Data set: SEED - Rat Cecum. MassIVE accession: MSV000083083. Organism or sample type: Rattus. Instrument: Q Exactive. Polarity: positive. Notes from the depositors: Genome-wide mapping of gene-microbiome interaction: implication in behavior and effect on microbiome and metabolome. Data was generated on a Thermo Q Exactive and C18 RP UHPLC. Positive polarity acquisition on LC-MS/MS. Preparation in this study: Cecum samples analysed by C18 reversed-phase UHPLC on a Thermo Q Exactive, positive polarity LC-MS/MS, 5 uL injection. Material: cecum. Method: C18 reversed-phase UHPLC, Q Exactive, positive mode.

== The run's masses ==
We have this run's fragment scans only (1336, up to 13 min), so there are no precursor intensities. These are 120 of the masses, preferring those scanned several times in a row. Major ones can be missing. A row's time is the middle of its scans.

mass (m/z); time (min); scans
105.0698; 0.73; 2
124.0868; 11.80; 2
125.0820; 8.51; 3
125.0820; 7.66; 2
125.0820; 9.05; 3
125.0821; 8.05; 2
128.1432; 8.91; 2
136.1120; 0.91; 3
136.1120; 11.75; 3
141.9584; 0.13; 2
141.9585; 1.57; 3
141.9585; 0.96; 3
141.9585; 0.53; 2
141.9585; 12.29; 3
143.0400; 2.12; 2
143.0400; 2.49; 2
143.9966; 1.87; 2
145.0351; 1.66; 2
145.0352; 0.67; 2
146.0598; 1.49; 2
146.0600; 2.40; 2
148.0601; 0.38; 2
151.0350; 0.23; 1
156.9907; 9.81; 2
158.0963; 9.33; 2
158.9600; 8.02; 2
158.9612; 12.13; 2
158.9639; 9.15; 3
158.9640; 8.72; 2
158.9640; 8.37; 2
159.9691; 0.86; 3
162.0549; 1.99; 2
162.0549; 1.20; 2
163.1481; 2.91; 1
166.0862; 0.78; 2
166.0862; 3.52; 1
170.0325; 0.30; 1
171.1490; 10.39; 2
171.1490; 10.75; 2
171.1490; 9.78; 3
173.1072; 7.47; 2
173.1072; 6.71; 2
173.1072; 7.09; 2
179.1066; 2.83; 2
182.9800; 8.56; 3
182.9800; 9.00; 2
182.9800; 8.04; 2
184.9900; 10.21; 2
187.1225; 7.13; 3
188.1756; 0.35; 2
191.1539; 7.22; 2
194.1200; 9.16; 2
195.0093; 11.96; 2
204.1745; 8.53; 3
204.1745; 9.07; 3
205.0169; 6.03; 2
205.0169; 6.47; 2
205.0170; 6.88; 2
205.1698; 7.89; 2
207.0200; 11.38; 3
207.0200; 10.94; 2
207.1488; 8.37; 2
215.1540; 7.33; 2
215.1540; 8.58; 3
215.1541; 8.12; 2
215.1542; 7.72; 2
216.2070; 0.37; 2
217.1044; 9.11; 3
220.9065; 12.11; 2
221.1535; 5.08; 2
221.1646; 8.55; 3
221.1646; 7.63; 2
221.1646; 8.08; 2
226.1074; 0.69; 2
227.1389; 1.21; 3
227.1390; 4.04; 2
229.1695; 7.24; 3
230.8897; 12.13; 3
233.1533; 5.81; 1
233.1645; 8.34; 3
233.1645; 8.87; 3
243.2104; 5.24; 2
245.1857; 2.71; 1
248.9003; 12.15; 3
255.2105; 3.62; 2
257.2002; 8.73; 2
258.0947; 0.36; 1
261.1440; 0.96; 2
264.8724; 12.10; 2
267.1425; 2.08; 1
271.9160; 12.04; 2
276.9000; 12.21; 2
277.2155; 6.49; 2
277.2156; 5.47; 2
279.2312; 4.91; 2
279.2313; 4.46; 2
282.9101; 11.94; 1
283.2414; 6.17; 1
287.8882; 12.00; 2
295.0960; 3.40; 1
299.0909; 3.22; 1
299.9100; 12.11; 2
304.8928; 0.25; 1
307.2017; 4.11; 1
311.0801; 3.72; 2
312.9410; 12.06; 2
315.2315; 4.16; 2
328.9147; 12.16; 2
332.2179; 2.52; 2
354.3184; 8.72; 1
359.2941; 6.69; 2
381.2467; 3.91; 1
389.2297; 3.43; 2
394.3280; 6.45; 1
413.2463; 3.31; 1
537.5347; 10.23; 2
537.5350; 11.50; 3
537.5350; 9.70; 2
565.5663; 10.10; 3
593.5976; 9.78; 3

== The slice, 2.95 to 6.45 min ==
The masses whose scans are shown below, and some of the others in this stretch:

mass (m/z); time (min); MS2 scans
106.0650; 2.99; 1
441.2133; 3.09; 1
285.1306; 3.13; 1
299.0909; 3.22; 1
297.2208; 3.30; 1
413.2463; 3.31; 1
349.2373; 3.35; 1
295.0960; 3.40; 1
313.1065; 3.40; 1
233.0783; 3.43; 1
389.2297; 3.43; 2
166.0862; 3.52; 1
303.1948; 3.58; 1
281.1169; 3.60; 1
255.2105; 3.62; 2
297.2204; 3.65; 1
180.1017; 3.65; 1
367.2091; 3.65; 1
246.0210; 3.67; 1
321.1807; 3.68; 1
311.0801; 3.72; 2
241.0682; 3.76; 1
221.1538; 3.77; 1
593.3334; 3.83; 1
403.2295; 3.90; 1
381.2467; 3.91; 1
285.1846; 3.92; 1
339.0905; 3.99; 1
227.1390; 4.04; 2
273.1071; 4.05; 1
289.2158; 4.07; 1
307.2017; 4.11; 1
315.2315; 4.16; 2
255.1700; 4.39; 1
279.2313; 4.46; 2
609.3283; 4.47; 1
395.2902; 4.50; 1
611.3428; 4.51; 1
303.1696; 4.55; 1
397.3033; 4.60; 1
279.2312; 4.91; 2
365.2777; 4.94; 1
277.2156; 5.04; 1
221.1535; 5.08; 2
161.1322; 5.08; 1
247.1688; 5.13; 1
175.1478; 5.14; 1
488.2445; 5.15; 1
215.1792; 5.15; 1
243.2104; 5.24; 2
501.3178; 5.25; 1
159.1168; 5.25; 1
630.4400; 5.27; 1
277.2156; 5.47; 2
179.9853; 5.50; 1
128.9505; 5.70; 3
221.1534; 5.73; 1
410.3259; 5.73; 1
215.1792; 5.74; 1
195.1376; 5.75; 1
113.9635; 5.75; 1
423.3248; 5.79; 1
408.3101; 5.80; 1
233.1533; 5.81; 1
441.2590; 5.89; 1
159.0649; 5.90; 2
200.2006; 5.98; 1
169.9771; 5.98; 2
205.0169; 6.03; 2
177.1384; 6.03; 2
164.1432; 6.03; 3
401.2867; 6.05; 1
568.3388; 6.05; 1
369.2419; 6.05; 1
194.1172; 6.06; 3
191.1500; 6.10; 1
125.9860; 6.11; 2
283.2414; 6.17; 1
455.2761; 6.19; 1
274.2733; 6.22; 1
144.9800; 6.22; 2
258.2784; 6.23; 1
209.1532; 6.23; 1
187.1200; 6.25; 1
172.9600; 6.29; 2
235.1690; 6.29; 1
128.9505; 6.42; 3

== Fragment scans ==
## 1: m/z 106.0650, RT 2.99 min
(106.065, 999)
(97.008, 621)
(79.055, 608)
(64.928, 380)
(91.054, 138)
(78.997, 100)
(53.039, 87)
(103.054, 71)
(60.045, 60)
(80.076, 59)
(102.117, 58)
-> Composition C7H8N+; not identified further.

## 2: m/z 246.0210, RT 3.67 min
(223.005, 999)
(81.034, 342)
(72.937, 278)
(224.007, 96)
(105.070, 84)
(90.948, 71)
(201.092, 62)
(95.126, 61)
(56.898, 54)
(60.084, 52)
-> By mass alone: 81.034 C5H5O+.

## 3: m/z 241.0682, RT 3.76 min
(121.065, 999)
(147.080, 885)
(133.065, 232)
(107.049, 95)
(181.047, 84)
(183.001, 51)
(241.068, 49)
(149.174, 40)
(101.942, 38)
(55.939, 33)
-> Candidate ion formulas, none certain: C15H13OS+ 0.72. If right, neutral C15H12OS, [M+H]+. Assuming C15H13OS+: fragments: 133.065 C9H9O+, 121.065 C8H9O+, 107.049 C7H7O+.

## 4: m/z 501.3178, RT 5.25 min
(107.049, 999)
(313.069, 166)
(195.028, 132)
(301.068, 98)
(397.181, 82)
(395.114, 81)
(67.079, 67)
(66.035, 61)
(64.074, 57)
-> Candidate ion formulas, none certain: C23H50O9P+ 0.34. By mass alone: 107.049 C7H7O+.

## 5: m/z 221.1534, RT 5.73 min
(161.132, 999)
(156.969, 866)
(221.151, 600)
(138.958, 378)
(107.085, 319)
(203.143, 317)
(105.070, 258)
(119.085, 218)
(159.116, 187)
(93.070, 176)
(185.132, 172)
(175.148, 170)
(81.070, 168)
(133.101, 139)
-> Mass differences fit H2O to 203.143, 2 H2O to 185.132, CH2O2 to 175.148, C2H4O2 to 161.132. By mass alone: 161.132 C12H17+, 159.116 C12H15+, 133.101 C10H13+, 119.085 C9H11+, 107.085 C8H11+, 105.070 C8H9+, 93.070 C7H9+, 81.070 C6H9+.

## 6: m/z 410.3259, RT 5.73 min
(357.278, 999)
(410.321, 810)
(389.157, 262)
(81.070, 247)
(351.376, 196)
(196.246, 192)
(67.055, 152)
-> Candidate ion formulas, none certain: C24H44NO4+ 0.42. By mass alone: 81.070 C6H9+.

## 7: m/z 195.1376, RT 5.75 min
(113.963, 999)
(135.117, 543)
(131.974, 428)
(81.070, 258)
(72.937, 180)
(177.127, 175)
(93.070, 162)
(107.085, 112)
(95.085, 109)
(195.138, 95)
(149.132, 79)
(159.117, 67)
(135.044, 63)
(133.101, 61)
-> Likely formula C12H18O2 ([M+H]+, ion C12H19O2+). Much of the strong signal is not assigned to this ion.

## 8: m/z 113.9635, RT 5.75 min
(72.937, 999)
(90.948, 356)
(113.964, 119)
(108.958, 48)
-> Probably not a sample metabolite as such: iron adduct ion, FeC2H4NO+.

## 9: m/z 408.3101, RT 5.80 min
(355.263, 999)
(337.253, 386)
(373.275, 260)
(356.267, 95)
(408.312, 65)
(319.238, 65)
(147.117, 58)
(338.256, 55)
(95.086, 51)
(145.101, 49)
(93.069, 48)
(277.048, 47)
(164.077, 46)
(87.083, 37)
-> Likely formula C24H38O4 ([M+NH4]+, ion C24H42NO4+).
Chance of each structure for C24H38O4 [M+NH4]+: 12alpha-hydroxy-3-oxo-5beta-cholan-24-oate, CC(CCC(=O)O)C1CCC2C3CCC4CC(=O)CCC4(C)C3CC(O)C12C 0.28; 7alpha-hydroxy-3-oxo-5beta-cholan-24-oate, CC(CCC(=O)O)C1CCC2C3C(O)CC4CC(=O)CCC4(C)C3CCC12C 0.21; CC(CCC(=O)O)C1CCC2C3CC(=O)C4CC(O)CCC4(C)C3CCC12C 0.03; not listed 0.48
Fragment ions: 93.069: C7H9+; 95.086: C7H11+; 145.101: C11H13+; 147.117: C11H15+; 337.253: C24H33O+; 355.263: C24H35O2+ loss of 2 H2O + NH3; 373.275: C24H37O3+ loss of H2O + NH3; 408.312: C24H42NO4+ (precursor)

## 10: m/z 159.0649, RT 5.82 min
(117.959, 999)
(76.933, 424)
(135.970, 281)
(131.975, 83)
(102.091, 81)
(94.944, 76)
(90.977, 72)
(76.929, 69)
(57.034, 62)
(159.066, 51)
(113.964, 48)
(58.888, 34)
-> Reads as inorganic or metal-containing ion.

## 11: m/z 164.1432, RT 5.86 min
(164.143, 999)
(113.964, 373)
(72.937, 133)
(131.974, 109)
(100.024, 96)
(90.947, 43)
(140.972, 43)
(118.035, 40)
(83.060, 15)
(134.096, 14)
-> Reads as inorganic or metal-containing ion. A better scan would help confirm this.

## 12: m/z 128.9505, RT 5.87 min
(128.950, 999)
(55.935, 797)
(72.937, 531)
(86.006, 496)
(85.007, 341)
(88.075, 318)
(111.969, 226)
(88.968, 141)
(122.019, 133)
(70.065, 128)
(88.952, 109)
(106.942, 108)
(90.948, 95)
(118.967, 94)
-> Probably not a sample metabolite as such: iron adduct ion, FeC2H3NO2+.

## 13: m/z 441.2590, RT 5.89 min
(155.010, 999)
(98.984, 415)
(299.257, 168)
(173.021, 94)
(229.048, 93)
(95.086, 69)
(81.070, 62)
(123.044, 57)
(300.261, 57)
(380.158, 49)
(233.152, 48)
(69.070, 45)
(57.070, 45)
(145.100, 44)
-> Tentatively the lipid LPG O-14:1 (C20H41O8P, [M+H]+).
Fragment ions: 57.070: C4H9+; 69.070: C5H9+; 81.070: C6H9+; 95.086: C7H11+; 98.984: H4O4P+; 123.044: C7H7O2+; 155.010: C3H8O5P+; 173.021: C3H10O6P+; 229.048: C6H14O7P+

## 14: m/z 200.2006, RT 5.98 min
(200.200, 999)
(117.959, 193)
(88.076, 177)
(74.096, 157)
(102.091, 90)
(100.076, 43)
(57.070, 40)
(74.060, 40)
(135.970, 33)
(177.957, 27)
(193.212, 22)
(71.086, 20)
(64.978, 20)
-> Likely formula C12H25NO ([M+H]+, ion C12H26NO+). Class: Fatty Acyls.
Chance of each structure for C12H25NO [M+H]+: N,N-diethyloctanamide, CCCCCCCC(=O)N(CC)CC 0.09; Dodecanamide, CCCCCCCCCCCC(N)=O 0.07; not listed 0.84
Fragment ions: 57.070: C4H9+; 71.086: C5H11+; 74.060: C3H8NO+; 74.096: C4H12N+; 88.076: C4H10NO+; 100.076: C5H10NO+; 102.091: C5H12NO+ loss of C7H14; 200.200: C12H26NO+ (precursor)

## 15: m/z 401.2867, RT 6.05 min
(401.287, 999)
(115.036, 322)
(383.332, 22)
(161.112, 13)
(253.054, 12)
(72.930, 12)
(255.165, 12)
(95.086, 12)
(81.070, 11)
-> Ion formula probably C20H42NaO6+. This spectrum alone may not be enough to confirm it.
Fragment ions: 115.036: C3H8NaO3+; 401.287: C20H42NaO6+ (precursor)

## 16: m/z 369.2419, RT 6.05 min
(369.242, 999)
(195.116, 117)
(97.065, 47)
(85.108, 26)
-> Ion formula probably C24H33O3+.
Chance of each structure for C24H32O3 [M+H]+: CCC12CCC3C(C4CC4C4=CC(=O)CCC43C)C1CCC21CCC(=O)O1 0.33; CC1CC2C3C4CC4C4=CC(=O)CCC4(C)C3CCC2(C)C12CCC(=O)O2 0.09; CC12CCC(=O)C=C1C1CC1C1C2CCC2(C)C1C1CC1C21CCC(O)O1 0.07; CCC(=O)OC1C2CC2C2C3C4CC4C4=CC(=O)CCC4(C)C3CCC12C 0.05; CC1CC2(CCC(=O)O2)C2(C)CCC3C(C4CC4C4=CC(=O)CCC43C)C12 0.04; not listed 0.42
Fragment ions: 97.065: C6H9O+; 195.116: C15H15+; 369.242: C24H33O3+ (precursor)

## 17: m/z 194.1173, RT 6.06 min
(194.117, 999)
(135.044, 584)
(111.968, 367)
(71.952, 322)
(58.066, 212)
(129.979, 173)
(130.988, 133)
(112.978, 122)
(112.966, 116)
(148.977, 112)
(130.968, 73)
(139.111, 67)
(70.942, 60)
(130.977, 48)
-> Likely formula C11H16NO2 ([M]+, ion C11H16NO2+).

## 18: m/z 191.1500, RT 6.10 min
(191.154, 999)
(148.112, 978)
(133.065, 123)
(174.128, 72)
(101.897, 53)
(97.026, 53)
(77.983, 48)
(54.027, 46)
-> Unknown.

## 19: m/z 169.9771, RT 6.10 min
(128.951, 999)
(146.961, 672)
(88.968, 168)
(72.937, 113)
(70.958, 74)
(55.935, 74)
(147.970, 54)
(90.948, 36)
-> Reads as inorganic or metal-containing ion.

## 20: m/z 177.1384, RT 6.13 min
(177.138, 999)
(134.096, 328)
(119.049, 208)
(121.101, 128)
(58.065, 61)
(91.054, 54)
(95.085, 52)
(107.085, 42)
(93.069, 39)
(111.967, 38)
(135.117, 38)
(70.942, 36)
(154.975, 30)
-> Likely formula C11H16N2 ([M+H]+, ion C11H17N2+).
Chance of each structure for C11H16N2 [M+H]+: 1-(3-Methylphenyl)piperazine, Cc1cccc(N2CCNCC2)c1 0.10; 1-(4-methylphenyl)piperazine, Cc1ccc(N2CCNCC2)cc1 0.06; Ortho-Methylphenylpiperazine, Cc1ccccc1N1CCNCC1 0.04; not listed 0.80
Fragment ions: 58.065: C3H8N+; 91.054: C7H7+ loss of C4H10N2; 93.069: C7H9+ loss of C4H8N2; 95.085: C7H11+ loss of C4H6N2; 107.085: C8H11+ loss of C3H6N2; 121.101: C9H13+ loss of C2H4N2; 134.096: C9H12N+ loss of C2H5N; 135.117: C10H15+ loss of CH2N2; 177.138: C11H17N2+ (precursor)

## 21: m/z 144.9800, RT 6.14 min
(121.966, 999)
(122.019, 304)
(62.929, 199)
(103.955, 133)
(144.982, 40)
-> Reads as inorganic or metal-containing ion.

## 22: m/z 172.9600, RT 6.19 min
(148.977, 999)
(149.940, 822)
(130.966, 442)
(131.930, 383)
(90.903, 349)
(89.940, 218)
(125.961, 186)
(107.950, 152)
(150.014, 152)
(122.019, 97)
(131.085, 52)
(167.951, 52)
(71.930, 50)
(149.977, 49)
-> Reads as inorganic or metal-containing ion.

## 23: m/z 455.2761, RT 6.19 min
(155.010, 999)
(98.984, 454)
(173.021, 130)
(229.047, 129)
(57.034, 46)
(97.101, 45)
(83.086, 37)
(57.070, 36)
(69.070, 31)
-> Tentatively the lipid LPG O-15:1 (C21H43O8P, [M+H]+).
Fragment ions: 57.034: C3H5O+; 97.101: C7H13+; 98.984: H4O4P+; 155.010: C3H8O5P+; 173.021: C3H10O6P+; 229.047: C6H14O7P+

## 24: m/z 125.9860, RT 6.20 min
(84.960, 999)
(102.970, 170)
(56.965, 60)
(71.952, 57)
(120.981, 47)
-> Probably not a sample metabolite as such: calcium adduct ion, CaC3H4NO2+.

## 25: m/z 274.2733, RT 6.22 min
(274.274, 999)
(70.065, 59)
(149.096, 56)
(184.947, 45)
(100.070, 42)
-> Ion formula probably C16H36NO2+.

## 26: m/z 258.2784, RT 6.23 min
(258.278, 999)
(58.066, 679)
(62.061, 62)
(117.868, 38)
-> Likely formula C16H35NO ([M+H]+, ion C16H36NO+).
Fragment ions: 58.066: C3H8N+; 62.061: C2H8NO+; 258.278: C16H36NO+ (precursor)

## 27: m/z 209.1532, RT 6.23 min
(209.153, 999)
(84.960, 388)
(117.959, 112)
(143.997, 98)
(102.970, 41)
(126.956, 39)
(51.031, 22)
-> Ion formula probably C13H21O2+. A better scan would help confirm this.

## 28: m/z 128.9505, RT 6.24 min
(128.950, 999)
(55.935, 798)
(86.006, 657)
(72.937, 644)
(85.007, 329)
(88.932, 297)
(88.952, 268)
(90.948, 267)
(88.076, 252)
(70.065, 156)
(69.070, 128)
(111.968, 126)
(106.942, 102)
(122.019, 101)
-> Probably not a sample metabolite as such: iron adduct ion, FeC2H3NO2+.

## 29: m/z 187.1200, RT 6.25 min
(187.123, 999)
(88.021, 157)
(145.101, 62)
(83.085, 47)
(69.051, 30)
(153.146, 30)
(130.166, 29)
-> Ion formula probably C12H15N2+.

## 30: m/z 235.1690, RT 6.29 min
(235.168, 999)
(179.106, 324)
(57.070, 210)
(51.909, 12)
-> [M+H]+ of C15H22O2; probably 3,5-Ditert-butyl-4-hydroxybenzaldehyde, CC(C)(C)c1cc(C=O)cc(C(C)(C)C)c1O or a near isomer.
Chance of each structure for C15H22O2 [M+H]+: 3,5-Ditert-butyl-4-hydroxybenzaldehyde, CC(C)(C)c1cc(C=O)cc(C(C)(C)C)c1O 0.44; 3,5-Di-tert-butylsalicylaldehyde, CC(C)(C)c1cc(C=O)c(O)c(C(C)(C)C)c1 0.11; 5-tert-butyl-2,2,7-trimethyl-3H-1-benzofuran-6-ol, Cc1c(O)c(C(C)(C)C)cc2c1OC(C)(C)C2 0.04; not listed 0.41
Fragment ions: 57.070: C4H9+; 179.106: C11H15O2+ loss of C4H8; 235.168: C15H23O2+ (precursor)

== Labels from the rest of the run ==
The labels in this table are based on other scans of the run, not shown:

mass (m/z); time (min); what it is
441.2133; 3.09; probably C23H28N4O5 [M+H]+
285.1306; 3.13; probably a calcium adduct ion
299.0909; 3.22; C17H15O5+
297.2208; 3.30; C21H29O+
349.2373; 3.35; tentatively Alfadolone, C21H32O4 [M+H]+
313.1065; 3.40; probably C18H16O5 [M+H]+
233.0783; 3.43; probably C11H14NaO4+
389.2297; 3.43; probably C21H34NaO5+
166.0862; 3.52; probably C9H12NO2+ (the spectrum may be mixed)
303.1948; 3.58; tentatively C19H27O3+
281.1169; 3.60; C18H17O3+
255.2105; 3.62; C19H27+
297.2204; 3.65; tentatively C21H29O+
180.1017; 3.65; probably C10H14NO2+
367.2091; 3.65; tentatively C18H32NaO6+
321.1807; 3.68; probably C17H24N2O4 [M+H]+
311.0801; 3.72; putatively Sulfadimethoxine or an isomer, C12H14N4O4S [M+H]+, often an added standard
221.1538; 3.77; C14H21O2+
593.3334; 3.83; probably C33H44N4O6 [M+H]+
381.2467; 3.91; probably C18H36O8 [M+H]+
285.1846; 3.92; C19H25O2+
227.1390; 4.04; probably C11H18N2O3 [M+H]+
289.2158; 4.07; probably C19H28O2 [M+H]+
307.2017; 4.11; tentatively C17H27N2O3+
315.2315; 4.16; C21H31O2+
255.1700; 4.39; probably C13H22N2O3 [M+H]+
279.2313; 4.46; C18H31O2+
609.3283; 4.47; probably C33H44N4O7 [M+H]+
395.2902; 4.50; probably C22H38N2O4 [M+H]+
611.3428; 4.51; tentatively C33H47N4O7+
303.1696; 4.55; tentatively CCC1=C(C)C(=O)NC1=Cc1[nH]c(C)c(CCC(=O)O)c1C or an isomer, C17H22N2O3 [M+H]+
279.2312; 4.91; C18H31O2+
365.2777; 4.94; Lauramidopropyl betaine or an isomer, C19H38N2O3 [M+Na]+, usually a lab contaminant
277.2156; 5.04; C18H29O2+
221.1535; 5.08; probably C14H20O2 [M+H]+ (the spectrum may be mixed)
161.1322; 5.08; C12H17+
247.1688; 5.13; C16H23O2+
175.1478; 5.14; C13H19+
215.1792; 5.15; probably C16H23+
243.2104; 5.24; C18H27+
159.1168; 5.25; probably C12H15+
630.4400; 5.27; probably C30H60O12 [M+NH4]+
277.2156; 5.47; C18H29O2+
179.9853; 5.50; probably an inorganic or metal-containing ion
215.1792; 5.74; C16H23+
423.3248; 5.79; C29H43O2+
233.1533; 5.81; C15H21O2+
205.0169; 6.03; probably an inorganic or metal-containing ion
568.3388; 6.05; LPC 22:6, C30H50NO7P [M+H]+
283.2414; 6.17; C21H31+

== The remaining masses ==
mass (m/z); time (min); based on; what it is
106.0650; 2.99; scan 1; probably C7H8N+
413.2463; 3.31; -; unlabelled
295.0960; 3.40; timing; probably [M+H-H2O]+ of the molecule that gives 313.1065 (C18H16O5)
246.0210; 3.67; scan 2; unlabelled
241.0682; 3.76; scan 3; unlabelled
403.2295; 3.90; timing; probably [M+Na]+ of the molecule that gives 381.2467 (C18H36O8)
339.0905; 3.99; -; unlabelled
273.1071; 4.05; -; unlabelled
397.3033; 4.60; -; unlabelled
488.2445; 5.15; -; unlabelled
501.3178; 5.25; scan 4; unlabelled
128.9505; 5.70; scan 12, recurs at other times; probably an iron adduct ion (perhaps background, or a peak's tail)
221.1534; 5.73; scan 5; unlabelled
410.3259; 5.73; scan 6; unlabelled
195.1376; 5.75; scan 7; probably C12H18O2 [M+H]+ (the spectrum may be mixed)
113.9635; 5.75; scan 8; probably an iron adduct ion
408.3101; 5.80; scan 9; probably C24H38O4 [M+NH4]+
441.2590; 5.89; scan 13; tentatively LPG O-14:1, C20H41O8P [M+H]+
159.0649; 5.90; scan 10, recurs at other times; probably an inorganic or metal-containing ion (perhaps background, or a peak's tail)
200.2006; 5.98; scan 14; probably C12H25NO [M+H]+
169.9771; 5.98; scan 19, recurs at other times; probably an inorganic or metal-containing ion (perhaps background, or a peak's tail)
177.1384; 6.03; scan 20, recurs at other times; probably C11H16N2 [M+H]+ (perhaps background, or a peak's tail)
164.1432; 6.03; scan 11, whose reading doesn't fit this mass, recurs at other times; unlabelled (perhaps background, or a peak's tail)
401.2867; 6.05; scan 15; tentatively C20H42NaO6+
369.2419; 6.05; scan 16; tentatively C24H33O3+
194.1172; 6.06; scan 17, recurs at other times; probably C11H16NO2 [M]+ (perhaps background, or a peak's tail)
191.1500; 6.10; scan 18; unlabelled
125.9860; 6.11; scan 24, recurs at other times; probably a calcium adduct ion (perhaps background, or a peak's tail)
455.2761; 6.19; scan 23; tentatively LPG O-15:1, C21H43O8P [M+H]+
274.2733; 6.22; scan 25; tentatively C16H36NO2+
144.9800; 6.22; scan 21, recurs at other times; probably an inorganic or metal-containing ion (perhaps background, or a peak's tail)
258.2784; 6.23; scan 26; probably C16H35NO [M+H]+
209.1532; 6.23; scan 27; tentatively C13H21O2+
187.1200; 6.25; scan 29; tentatively C12H15N2+
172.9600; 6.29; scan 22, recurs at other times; probably an inorganic or metal-containing ion (perhaps background, or a peak's tail)
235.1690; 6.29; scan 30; likely 3,5-Ditert-butyl-4-hydroxybenzaldehyde or an isomer, C15H22O2 [M+H]+, usually a lab contaminant
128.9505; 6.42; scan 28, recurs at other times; probably an iron adduct ion (perhaps background, or a peak's tail)

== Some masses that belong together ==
- At 3.40 min, 2 masses probably come from one molecule, C18H16O5: 313.1065 [M+H]+ and 295.0960 [M+H-H2O]+.
- At 3.91 min, 2 masses probably come from one molecule, C18H36O8: 381.2467 [M+H]+ and 403.2295 [M+Na]+.